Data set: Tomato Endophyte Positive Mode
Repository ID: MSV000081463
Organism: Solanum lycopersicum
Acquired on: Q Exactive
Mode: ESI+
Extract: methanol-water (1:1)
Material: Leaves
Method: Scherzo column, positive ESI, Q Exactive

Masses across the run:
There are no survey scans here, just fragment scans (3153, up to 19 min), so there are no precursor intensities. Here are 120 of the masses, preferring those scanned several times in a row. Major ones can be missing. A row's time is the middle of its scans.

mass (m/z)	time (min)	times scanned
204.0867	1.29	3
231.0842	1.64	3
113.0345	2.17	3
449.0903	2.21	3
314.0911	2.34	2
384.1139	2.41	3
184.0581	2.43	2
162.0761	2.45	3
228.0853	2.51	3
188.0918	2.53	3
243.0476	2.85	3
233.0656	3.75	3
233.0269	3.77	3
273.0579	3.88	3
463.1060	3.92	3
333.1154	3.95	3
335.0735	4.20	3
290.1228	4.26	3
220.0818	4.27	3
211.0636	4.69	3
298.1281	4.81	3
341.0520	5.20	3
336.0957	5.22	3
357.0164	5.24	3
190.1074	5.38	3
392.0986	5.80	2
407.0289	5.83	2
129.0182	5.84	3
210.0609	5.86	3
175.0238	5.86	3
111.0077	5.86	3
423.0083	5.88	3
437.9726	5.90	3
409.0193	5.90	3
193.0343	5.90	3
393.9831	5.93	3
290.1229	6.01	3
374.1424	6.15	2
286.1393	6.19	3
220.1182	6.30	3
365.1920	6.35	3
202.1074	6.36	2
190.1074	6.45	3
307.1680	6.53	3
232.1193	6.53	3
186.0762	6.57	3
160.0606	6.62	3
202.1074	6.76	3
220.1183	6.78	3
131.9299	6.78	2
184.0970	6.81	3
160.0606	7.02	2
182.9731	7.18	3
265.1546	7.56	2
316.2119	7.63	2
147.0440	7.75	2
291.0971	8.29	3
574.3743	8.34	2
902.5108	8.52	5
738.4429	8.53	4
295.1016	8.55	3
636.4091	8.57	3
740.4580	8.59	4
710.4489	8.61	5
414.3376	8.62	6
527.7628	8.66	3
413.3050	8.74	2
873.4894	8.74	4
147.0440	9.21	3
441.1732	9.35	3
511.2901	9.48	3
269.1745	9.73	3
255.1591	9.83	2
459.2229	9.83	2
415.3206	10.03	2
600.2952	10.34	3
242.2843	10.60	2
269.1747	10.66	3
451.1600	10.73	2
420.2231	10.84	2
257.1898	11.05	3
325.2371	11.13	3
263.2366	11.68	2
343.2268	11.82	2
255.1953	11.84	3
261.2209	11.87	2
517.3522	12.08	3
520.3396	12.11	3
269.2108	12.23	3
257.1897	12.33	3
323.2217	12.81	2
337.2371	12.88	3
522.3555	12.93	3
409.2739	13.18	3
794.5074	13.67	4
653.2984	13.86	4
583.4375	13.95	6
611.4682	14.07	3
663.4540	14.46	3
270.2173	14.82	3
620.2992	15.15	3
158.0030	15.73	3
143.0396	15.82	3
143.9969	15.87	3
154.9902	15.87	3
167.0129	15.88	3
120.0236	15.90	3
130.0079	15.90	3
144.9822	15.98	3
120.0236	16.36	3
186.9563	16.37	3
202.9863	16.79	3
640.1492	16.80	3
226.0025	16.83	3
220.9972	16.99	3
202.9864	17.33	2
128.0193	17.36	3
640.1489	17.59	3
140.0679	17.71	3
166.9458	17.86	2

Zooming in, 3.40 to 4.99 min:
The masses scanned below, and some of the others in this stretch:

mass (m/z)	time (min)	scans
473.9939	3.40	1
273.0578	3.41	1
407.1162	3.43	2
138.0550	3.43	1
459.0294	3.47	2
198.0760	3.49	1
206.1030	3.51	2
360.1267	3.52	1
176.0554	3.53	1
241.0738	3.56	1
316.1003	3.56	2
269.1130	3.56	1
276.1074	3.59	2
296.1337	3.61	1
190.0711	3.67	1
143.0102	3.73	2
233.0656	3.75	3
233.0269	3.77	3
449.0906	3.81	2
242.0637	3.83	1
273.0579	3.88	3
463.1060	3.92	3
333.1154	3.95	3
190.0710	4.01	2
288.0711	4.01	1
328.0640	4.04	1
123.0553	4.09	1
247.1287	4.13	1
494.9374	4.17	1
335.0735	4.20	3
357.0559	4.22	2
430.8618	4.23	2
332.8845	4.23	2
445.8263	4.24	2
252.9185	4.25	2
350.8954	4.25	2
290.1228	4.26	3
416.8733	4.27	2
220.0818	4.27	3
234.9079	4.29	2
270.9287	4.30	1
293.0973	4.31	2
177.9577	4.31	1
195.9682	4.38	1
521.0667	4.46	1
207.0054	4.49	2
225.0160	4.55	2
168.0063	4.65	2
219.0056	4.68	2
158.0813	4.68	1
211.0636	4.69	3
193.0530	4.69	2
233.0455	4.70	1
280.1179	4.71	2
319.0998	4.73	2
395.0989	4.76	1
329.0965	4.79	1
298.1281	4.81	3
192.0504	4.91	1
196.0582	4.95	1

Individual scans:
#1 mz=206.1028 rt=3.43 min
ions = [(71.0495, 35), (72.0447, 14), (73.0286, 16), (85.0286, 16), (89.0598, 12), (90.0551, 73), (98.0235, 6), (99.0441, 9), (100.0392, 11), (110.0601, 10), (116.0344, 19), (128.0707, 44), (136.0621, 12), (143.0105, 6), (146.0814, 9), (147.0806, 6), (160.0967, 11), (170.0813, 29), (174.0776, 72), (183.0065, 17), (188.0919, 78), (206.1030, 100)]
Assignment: C8H16NO5+; most likely C8H15NO5 as [M+H]+. No structure assigned. (p = 0.99).
Possible structures for C8H15NO5 [M+H]+ (probability): 3-[(2,3-dihydroxy-3-methylbutanoyl)amino]propanoic acid, CC(C)(O)C(O)C(=O)NCCC(=O)O: 0.11; 3-[(2,4-dihydroxy-3-methylbutanoyl)amino]propanoic acid, CC(CO)C(O)C(=O)NCCC(=O)O: 0.04; something else: 0.85
Peak assignments: 71.0495 = C4H7O+; 72.0447 = C3H6NO+; 73.0286 = C3H5O2+; 85.0286 = C4H5O2+; 89.0598 = C4H9O2+; 90.0551 = C3H8NO2+; 98.0235 = C4H4NO2+; 99.0441 = C5H7O2+; 100.0392 = C4H6NO2+; 110.0601 = C6H8NO+; 116.0344 = C4H6NO3+ loss of C4H10O2; 128.0707 = C6H10NO2+ loss of C2H6O3; 146.0814 = C6H12NO3+ loss of C2H4O2; 160.0967 = C7H14NO3+ loss of CH2O2; 170.0813 = C8H12NO3+ loss of 2 H2O; 188.0919 = C8H14NO4+ loss of H2O; 206.1030 = C8H16NO5+ precursor

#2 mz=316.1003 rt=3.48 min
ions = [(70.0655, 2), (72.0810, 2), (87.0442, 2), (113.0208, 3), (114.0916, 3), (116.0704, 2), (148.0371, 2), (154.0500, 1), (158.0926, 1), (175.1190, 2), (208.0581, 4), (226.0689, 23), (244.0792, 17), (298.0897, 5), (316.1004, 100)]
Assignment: C11H19NO8, [M+Na]+: N-Acetylmuramic Acid or an isomer (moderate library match). CC(O)=NC1C(O)OC(CO)C(O)C1OC(C)C(=O)O. Belongs to Organic oxygen compounds / Organooxygen compounds.
Peak assignments: 113.0208 = C3H6NaO3+; 148.0371 = C6H7NNaO2+; 208.0581 = C8H11NNaO4+; 226.0689 = C8H13NNaO5+ loss of C3H6O3; 244.0792 = C8H15NNaO6+ loss of C3H4O2; 298.0897 = C11H17NNaO7+ loss of H2O; 316.1004 = C11H19NNaO8+ precursor

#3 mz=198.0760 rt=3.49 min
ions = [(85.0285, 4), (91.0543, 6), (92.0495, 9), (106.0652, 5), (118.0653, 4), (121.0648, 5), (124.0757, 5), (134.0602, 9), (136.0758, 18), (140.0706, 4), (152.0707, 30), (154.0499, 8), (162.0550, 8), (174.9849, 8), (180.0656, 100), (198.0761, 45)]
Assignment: Composition C9H12NO4+; not identified further. (p = 1.00). Class: Benzene and substituted derivatives.
Peak assignments: 85.0285 = C4H5O2+; 91.0543 = C7H7+; 92.0495 = C6H6N+; 106.0652 = C7H8N+ loss of C2H4O4; 118.0653 = C8H8N+ loss of CH4O4; 121.0648 = C8H9O+ loss of CH3NO3; 124.0757 = C7H10NO+ loss of C2H2O3; 134.0602 = C8H8NO+ loss of CH2O2 + H2O; 136.0758 = C8H10NO+ loss of CH2O3; 140.0706 = C7H10NO2+ loss of C2H2O2; 152.0707 = C8H10NO2+ loss of CH2O2; 154.0499 = C7H8NO3+ loss of C2H4O; 162.0550 = C9H8NO2+ loss of 2 H2O; 180.0656 = C9H10NO3+ loss of H2O; 198.0761 = C9H12NO4+ precursor

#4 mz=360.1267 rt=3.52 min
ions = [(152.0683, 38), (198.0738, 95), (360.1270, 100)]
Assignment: Candidate ion formulas, none certain: C13H23NNaO9+ 0.75. If right, neutral C13H23NO9, [M+Na]+. Assuming C13H23NNaO9+: fragments: 198.0738 C7H13NNaO4+, 152.0683 C6H11NNaO2+. Neutral losses: C6H10O5 to 198.0738.

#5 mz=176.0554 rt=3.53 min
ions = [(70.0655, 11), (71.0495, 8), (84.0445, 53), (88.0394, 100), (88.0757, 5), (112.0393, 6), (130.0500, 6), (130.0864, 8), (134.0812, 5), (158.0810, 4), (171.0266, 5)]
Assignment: Composition C6H10NO5+; not identified further. (p = 1.00). Class: Carboxylic acids and derivatives.
Peak assignments: 70.0655 = C4H8N+; 71.0495 = C4H7O+; 84.0445 = C4H6NO+ loss of C2H4O4; 88.0394 = C3H6NO2+ loss of C3H4O3; 88.0757 = C4H10NO+ loss of C2O4; 112.0393 = C5H6NO2+ loss of CH2O2 + H2O; 130.0500 = C5H8NO3+ loss of CH2O2

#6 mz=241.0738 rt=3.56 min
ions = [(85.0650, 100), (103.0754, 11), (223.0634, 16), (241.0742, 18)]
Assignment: C8H17O6S+; most likely C8H16O6S as [M+H]+. No structure assigned. (p = 0.96).
Peak assignments: 85.0650 = C5H9O+; 103.0754 = C5H11O2+; 223.0634 = C8H15O5S+ loss of H2O; 241.0742 = C8H17O6S+ precursor

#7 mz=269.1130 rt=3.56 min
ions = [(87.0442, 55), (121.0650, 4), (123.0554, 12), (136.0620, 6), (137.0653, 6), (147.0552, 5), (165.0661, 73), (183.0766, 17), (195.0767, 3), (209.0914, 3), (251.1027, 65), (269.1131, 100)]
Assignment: C12H17N2O5+; most likely C12H16N2O5 as [M+H]+. No structure assigned. (p = 0.83).
Peak assignments: 87.0442 = C4H7O2+; 121.0650 = C8H9O+; 123.0554 = C6H7N2O+; 147.0552 = C8H7N2O+; 165.0661 = C8H9N2O2+; 183.0766 = C8H11N2O3+ loss of C4H6O2; 195.0767 = C9H11N2O3+ loss of C3H6O2; 209.0914 = C10H13N2O3+ loss of C2H4O2; 251.1027 = C12H15N2O4+ loss of H2O; 269.1131 = C12H17N2O5+ precursor

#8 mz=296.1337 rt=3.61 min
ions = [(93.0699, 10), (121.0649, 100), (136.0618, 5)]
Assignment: The ion is best explained as C11H22NO8+.
Peak assignments: 93.0699 = C7H9+; 121.0649 = C8H9O+

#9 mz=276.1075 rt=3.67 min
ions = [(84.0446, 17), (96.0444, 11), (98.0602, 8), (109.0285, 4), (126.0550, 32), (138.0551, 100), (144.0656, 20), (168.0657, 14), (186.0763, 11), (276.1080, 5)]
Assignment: Composition C11H18NO7+; not identified further. (p = 1.00). Class: Organooxygen compounds.
Peak assignments: 84.0446 = C4H6NO+; 96.0444 = C5H6NO+; 98.0602 = C5H8NO+; 109.0285 = C6H5O2+; 126.0550 = C6H8NO2+; 138.0551 = C7H8NO2+; 144.0656 = C6H10NO3+; 168.0657 = C8H10NO3+; 186.0763 = C8H12NO4+ loss of C3H6O3; 276.1080 = C11H18NO7+ precursor

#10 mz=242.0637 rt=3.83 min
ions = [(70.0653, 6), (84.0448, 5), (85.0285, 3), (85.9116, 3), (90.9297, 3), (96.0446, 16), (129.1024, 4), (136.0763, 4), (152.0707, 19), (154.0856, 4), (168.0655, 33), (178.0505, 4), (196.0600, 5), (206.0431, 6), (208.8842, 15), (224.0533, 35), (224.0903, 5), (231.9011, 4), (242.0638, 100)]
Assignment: Candidate ion formulas, none certain: C8H13NNaO6+ 0.53. If right, neutral C8H13NO6, [M+Na]+. Assuming C8H13NNaO6+: fragment formulas: 224.0533 C8H11NNaO5+, 168.0655 C8H10NO3+, 96.0446 C5H6NO+, 85.0285 C4H5O2+, 84.0448 C4H6NO+, 70.0653 C4H8N+. Neutral losses: H2O to 224.0533, 2 H2O to 206.0431.

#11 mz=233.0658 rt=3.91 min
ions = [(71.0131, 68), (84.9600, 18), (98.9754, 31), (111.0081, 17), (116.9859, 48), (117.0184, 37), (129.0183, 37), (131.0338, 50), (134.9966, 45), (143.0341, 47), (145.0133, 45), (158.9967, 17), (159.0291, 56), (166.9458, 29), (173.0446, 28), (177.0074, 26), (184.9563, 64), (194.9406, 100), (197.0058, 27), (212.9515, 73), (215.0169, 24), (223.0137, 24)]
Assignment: Ion formula probably C9H13O7+. This spectrum alone may not be enough to confirm it.

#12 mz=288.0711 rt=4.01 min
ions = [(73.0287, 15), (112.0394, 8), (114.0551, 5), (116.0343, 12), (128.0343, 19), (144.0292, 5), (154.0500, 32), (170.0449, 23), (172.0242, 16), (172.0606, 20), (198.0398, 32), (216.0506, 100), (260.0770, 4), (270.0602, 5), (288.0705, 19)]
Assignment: Composition C11H14NO8+; not identified further. (p = 0.93).
Peak assignments: 73.0287 = C3H5O2+; 112.0394 = C5H6NO2+; 114.0551 = C5H8NO2+; 116.0343 = C4H6NO3+; 128.0343 = C5H6NO3+; 144.0292 = C5H6NO4+; 154.0500 = C7H8NO3+; 170.0449 = C7H8NO4+; 172.0242 = C6H6NO5+; 172.0606 = C7H10NO4+; 198.0398 = C8H8NO5+ loss of C3H6O3; 216.0506 = C8H10NO6+ loss of C3H4O2; 260.0770 = C10H14NO7+ loss of CO; 270.0602 = C11H12NO7+ loss of H2O; 288.0705 = C11H14NO8+ precursor

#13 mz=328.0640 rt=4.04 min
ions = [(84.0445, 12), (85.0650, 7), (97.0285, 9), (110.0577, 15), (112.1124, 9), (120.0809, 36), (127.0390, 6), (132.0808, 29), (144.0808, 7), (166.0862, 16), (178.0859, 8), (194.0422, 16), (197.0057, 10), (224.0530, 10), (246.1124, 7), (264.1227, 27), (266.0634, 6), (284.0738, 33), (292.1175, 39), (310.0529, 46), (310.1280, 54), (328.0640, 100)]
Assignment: C11H15NNaO9+; most likely C11H15NO9 as [M+Na]+. No structure assigned. (p = 0.95). Class: Carboxylic acids and derivatives.
Peak assignments: 84.0445 = C4H6NO+; 85.0650 = C5H9O+; 97.0285 = C5H5O2+; 110.0577 = C4H9NNaO+; 112.1124 = C7H14N+; 120.0809 = C8H10N+; 127.0390 = C6H7O3+; 132.0808 = C9H10N+; 166.0862 = C9H12NO2+; 194.0422 = C7H9NNaO4+; 197.0057 = C6H6NaO6+; 224.0530 = C8H11NNaO5+; 266.0634 = C10H13NNaO6+ loss of CH2O3; 284.0738 = C10H15NNaO7+ loss of CO2; 310.0529 = C11H13NNaO8+ loss of H2O; 328.0640 = C11H15NNaO9+ precursor

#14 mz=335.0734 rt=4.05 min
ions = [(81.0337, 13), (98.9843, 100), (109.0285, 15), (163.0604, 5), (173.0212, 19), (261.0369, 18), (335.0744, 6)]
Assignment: C9H20O11P+; most likely C9H19O11P as [M+H]+. No structure assigned. (p = 1.00). Class: Glycerophospholipids.
Possible structures for C9H19O11P [M+H]+ (probability): Glycerylphosphoinositol, O=P(O)(OCC(O)CO)OC1C(O)C(O)C(O)C(O)C1O: 0.39; O=P(O)(OCC(O)CO)OC1OC(CO)C(O)C(O)C1O: 0.04; O=P(O)(OC(CO)CO)OC1C(O)C(O)C(O)C(O)C1O (in silico): 0.03; something else: 0.54
Peak assignments: 81.0337 = C5H5O+; 98.9843 = H4O4P+; 109.0285 = C6H5O2+; 163.0604 = C6H11O5+; 173.0212 = C3H10O6P+; 261.0369 = C6H14O9P+ loss of C3H6O2; 335.0744 = C9H20O11P+ precursor

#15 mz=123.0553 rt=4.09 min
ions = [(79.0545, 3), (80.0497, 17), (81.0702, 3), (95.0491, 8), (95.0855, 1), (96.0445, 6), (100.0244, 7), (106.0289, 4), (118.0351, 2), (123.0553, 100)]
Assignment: [M+H]+ of C6H6N2O; best candidate, uncertain: Nicotinamide, NC(=O)c1cccnc1. (p = 0.54). Class: Pyridines and derivatives.
Possible structures for C6H6N2O [M+H]+ (probability): Nicotinamide, NC(=O)c1cccnc1: 0.54; something else: 0.46
Peak assignments: 80.0497 = C5H6N+ loss of HNCO; 96.0445 = C5H6NO+ loss of HCN; 106.0289 = C6H4NO+ loss of NH3; 123.0553 = C6H7N2O+ precursor

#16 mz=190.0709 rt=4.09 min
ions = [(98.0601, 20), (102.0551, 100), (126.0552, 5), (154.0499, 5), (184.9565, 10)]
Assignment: C7H12NO5+; most likely C7H11NO5 as [M+H]+. No structure assigned. (p = 0.85).
Peak assignments: 98.0601 = C5H8NO+ loss of C2H4O4; 102.0551 = C4H8NO2+ loss of C3H4O3; 126.0552 = C6H8NO2+ loss of CH2O2 + H2O; 154.0499 = C7H8NO3+ loss of 2 H2O

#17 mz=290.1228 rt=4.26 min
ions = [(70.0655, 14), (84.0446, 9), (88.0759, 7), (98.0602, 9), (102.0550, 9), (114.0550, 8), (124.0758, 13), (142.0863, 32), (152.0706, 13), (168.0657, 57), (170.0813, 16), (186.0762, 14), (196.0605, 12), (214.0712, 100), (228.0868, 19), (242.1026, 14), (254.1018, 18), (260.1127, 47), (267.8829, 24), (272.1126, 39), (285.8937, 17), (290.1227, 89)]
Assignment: C12H20NO7+; most likely C12H19NO7 as [M+H]+. No structure assigned. (p = 0.78).
Peak assignments: 70.0655 = C4H8N+; 84.0446 = C4H6NO+; 88.0759 = C4H10NO+; 98.0602 = C5H8NO+; 102.0550 = C4H8NO2+; 114.0550 = C5H8NO2+; 124.0758 = C7H10NO+; 142.0863 = C7H12NO2+; 152.0706 = C8H10NO2+; 168.0657 = C8H10NO3+; 170.0813 = C8H12NO3+; 186.0762 = C8H12NO4+; 196.0605 = C9H10NO4+; 214.0712 = C9H12NO5+ loss of C3H8O2; 228.0868 = C10H14NO5+ loss of C2H6O2; 242.1026 = C11H16NO5+ loss of CH4O2; 254.1018 = C12H16NO5+ loss of 2 H2O; 260.1127 = C11H18NO6+ loss of CH2O; 272.1126 = C12H18NO6+ loss of H2O; 290.1227 = C12H20NO7+ precursor

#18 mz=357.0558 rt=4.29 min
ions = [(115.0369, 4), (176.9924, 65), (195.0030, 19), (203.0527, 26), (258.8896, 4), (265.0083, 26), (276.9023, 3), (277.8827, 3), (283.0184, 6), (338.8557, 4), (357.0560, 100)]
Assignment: This mass peaks at the same time as that of scan 14, and together they fit one molecule, C9H19O11P, as [M+H]+ there and [M+Na]+ here. That would make the ion C9H19NaO11P+.
Possible structures for C9H19O11P [M+Na]+ (probability): Glycerylphosphoinositol, O=P(O)(OCC(O)CO)OC1C(O)C(O)C(O)C(O)C1O: 0.40; O=P(O)(OC(CO)CO)OC1C(O)C(O)C(O)C(O)C1O (in silico): 0.05; O=P(O)(OCC(O)CO)OC1OC(CO)C(O)C(O)C1O: 0.04; something else: 0.51
Peak assignments: 115.0369 = C3H8NaO3+; 176.9924 = C3H7NaO5P+; 195.0030 = C3H9NaO6P+; 203.0527 = C6H12NaO6+; 265.0083 = C6H11NaO8P+ loss of C3H8O3; 283.0184 = C6H13NaO9P+ loss of C3H6O2; 357.0560 = C9H19NaO11P+ precursor

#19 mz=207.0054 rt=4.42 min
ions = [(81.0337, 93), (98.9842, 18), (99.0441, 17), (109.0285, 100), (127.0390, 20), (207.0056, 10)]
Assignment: Composition C6H8O6P+; not identified further. (p = 1.00).
Peak assignments: 81.0337 = C5H5O+; 98.9842 = H4O4P+; 99.0441 = C5H7O2+; 109.0285 = C6H5O2+ loss of H3PO4; 127.0390 = C6H7O3+ loss of HPO3; 207.0056 = C6H8O6P+ precursor

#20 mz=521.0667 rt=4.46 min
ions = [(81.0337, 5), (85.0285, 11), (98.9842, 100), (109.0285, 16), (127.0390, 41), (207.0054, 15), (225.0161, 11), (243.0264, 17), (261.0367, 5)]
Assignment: Composition C12H27O18P2+; not identified further. (p = 0.99). Class: Organooxygen compounds.
Peak assignments: 81.0337 = C5H5O+; 85.0285 = C4H5O2+; 98.9842 = H4O4P+; 109.0285 = C6H5O2+; 127.0390 = C6H7O3+; 207.0054 = C6H8O6P+; 225.0161 = C6H10O7P+; 243.0264 = C6H12O8P+; 261.0367 = C6H14O9P+

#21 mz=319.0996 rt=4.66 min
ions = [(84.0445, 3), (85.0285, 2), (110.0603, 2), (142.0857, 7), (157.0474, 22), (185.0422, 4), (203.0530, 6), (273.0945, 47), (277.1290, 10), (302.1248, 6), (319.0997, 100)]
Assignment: Ion formula probably C11H20NaO9+. This spectrum alone may not be enough to confirm it. (p = 0.60).
Peak assignments: 85.0285 = C4H5O2+; 157.0474 = C5H10NaO4+; 185.0422 = C6H10NaO5+; 203.0530 = C6H12NaO6+; 273.0945 = C10H18NaO7+ loss of CH2O2; 319.0997 = C11H20NaO9+ precursor

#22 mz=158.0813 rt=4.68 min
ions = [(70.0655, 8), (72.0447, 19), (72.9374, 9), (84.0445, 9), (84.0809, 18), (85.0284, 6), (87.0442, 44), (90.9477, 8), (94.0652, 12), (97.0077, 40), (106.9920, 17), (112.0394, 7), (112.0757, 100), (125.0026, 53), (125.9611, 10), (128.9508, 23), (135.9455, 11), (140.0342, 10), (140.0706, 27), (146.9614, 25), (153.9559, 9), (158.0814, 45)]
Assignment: Neutral losses: H2O to 140.0706, CH2O2 to 112.0757, CH2O2 + H2O to 94.0652, C2H2O3 to 84.0809. Small ions: 140.0706 C7H10NO2+, 112.0757 C6H10NO+, 112.0394 C5H6NO2+, 94.0652 C6H8N+, 87.0442 C4H7O2+, 85.0284 C4H5O2+, 84.0809 C5H10N+, 84.0445 C4H6NO+, 72.0447 C3H6NO+, 70.0655 C4H8N+. Often a marker: 84.0809 (lysine or pipecolate immonium); isomers are possible.

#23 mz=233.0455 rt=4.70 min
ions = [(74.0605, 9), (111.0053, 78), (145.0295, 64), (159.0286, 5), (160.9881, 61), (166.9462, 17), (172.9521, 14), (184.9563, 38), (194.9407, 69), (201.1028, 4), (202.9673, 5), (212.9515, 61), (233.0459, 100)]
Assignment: Ion formula probably C7H14NaO5S+.

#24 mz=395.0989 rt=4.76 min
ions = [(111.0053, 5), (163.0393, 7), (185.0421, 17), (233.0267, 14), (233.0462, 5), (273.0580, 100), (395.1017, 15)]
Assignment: Ion formula probably C13H24NaO10S+. This scan alone may not settle the call. (p = 0.71).
Peak assignments: 111.0053 = C3H4NaO3+; 163.0393 = C9H7O3+; 233.0267 = C6H10NaO8+; 233.0462 = C7H14NaO5S+; 273.0580 = C9H14NaO8+; 395.1017 = C13H24NaO10S+ precursor

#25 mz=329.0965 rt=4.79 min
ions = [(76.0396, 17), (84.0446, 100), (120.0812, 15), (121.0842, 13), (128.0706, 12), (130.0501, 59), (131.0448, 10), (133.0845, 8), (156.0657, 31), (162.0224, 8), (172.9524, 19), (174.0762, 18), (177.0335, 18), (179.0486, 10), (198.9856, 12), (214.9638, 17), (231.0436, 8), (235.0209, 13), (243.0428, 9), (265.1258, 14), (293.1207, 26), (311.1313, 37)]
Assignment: Neutral losses: HCl to 293.1207. Small ions: 156.0657 C7H10NO3+, 130.0501 C5H8NO3+, 128.0706 C6H10NO2+, 120.0812 C8H10N+, 84.0446 C4H6NO+, 76.0396 C2H6NO2+. Often a marker: 84.0446 (glutamate or glutamine fragment); isomers are possible.

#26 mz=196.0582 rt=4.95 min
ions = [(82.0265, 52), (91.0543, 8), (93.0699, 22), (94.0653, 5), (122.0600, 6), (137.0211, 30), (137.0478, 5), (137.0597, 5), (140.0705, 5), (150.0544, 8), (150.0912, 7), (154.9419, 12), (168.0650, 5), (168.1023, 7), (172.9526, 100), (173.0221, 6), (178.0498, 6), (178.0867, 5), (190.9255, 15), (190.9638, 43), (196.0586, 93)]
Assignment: Not annotated.

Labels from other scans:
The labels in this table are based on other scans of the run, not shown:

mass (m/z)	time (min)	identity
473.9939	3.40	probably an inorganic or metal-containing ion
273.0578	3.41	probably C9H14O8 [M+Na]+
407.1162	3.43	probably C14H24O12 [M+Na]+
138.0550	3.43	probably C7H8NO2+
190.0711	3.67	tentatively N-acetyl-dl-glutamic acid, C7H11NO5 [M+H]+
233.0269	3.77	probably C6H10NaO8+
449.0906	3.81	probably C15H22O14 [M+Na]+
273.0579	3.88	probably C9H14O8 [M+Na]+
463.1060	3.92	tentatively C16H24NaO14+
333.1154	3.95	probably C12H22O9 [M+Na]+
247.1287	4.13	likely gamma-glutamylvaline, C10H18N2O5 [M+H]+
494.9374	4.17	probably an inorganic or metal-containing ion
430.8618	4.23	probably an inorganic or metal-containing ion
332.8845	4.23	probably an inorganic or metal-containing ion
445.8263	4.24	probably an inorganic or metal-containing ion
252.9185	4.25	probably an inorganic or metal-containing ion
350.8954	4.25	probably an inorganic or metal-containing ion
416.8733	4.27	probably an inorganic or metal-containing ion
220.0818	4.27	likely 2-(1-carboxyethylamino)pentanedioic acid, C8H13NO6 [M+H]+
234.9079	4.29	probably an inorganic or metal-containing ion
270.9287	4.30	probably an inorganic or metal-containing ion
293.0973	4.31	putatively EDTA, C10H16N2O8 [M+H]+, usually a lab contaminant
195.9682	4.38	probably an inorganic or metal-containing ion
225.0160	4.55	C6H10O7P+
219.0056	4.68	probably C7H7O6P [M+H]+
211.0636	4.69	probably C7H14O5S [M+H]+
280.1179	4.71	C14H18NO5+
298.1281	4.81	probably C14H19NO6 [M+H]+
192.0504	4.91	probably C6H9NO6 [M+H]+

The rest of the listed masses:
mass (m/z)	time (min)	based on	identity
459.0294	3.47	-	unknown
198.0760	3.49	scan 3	C9H12NO4+
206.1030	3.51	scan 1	probably C8H15NO5 [M+H]+
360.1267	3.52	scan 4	unknown
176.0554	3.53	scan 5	C6H10NO5+
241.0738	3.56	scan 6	probably C8H16O6S [M+H]+
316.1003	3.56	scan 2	tentatively N-Acetylmuramic Acid or an isomer, C11H19NO8 [M+Na]+
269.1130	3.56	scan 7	probably C12H16N2O5 [M+H]+
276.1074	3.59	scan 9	C11H18NO7+
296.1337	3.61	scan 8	C11H22NO8+
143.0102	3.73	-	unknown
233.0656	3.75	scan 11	tentatively C9H13O7+
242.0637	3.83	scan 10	unknown
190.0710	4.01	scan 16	probably C7H11NO5 [M+H]+
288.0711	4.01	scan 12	C11H14NO8+
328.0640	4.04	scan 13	probably C11H15NO9 [M+Na]+
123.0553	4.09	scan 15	tentatively Nicotinamide, C6H6N2O [M+H]+
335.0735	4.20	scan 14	probably C9H19O11P [M+H]+
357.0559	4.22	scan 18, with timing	probably [M+Na]+ of the molecule that gives 335.0735 (C9H19O11P)
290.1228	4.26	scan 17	probably C12H19NO7 [M+H]+
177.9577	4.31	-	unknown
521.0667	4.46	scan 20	C12H27O18P2+
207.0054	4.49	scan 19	C6H8O6P+
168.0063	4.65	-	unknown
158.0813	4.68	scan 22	unknown
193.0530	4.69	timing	probably [M+H-H2O]+ of the molecule that gives 211.0636 (C7H14O5S)
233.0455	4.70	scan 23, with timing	probably [M+Na]+ of the molecule that gives 211.0636 (C7H14O5S)
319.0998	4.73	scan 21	tentatively C11H20NaO9+
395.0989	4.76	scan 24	tentatively C13H24NaO10S+
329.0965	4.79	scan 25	unknown
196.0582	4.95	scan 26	unknown

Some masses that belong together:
- At 4.20 min, 2 masses probably come from one molecule, C9H19O11P: 335.0735 [M+H]+ and 357.0559 [M+Na]+.
- At 4.69 min, 3 masses probably come from one molecule, C7H14O5S: 211.0636 [M+H]+, 233.0455 [M+Na]+ and 193.0530 [M+H-H2O]+.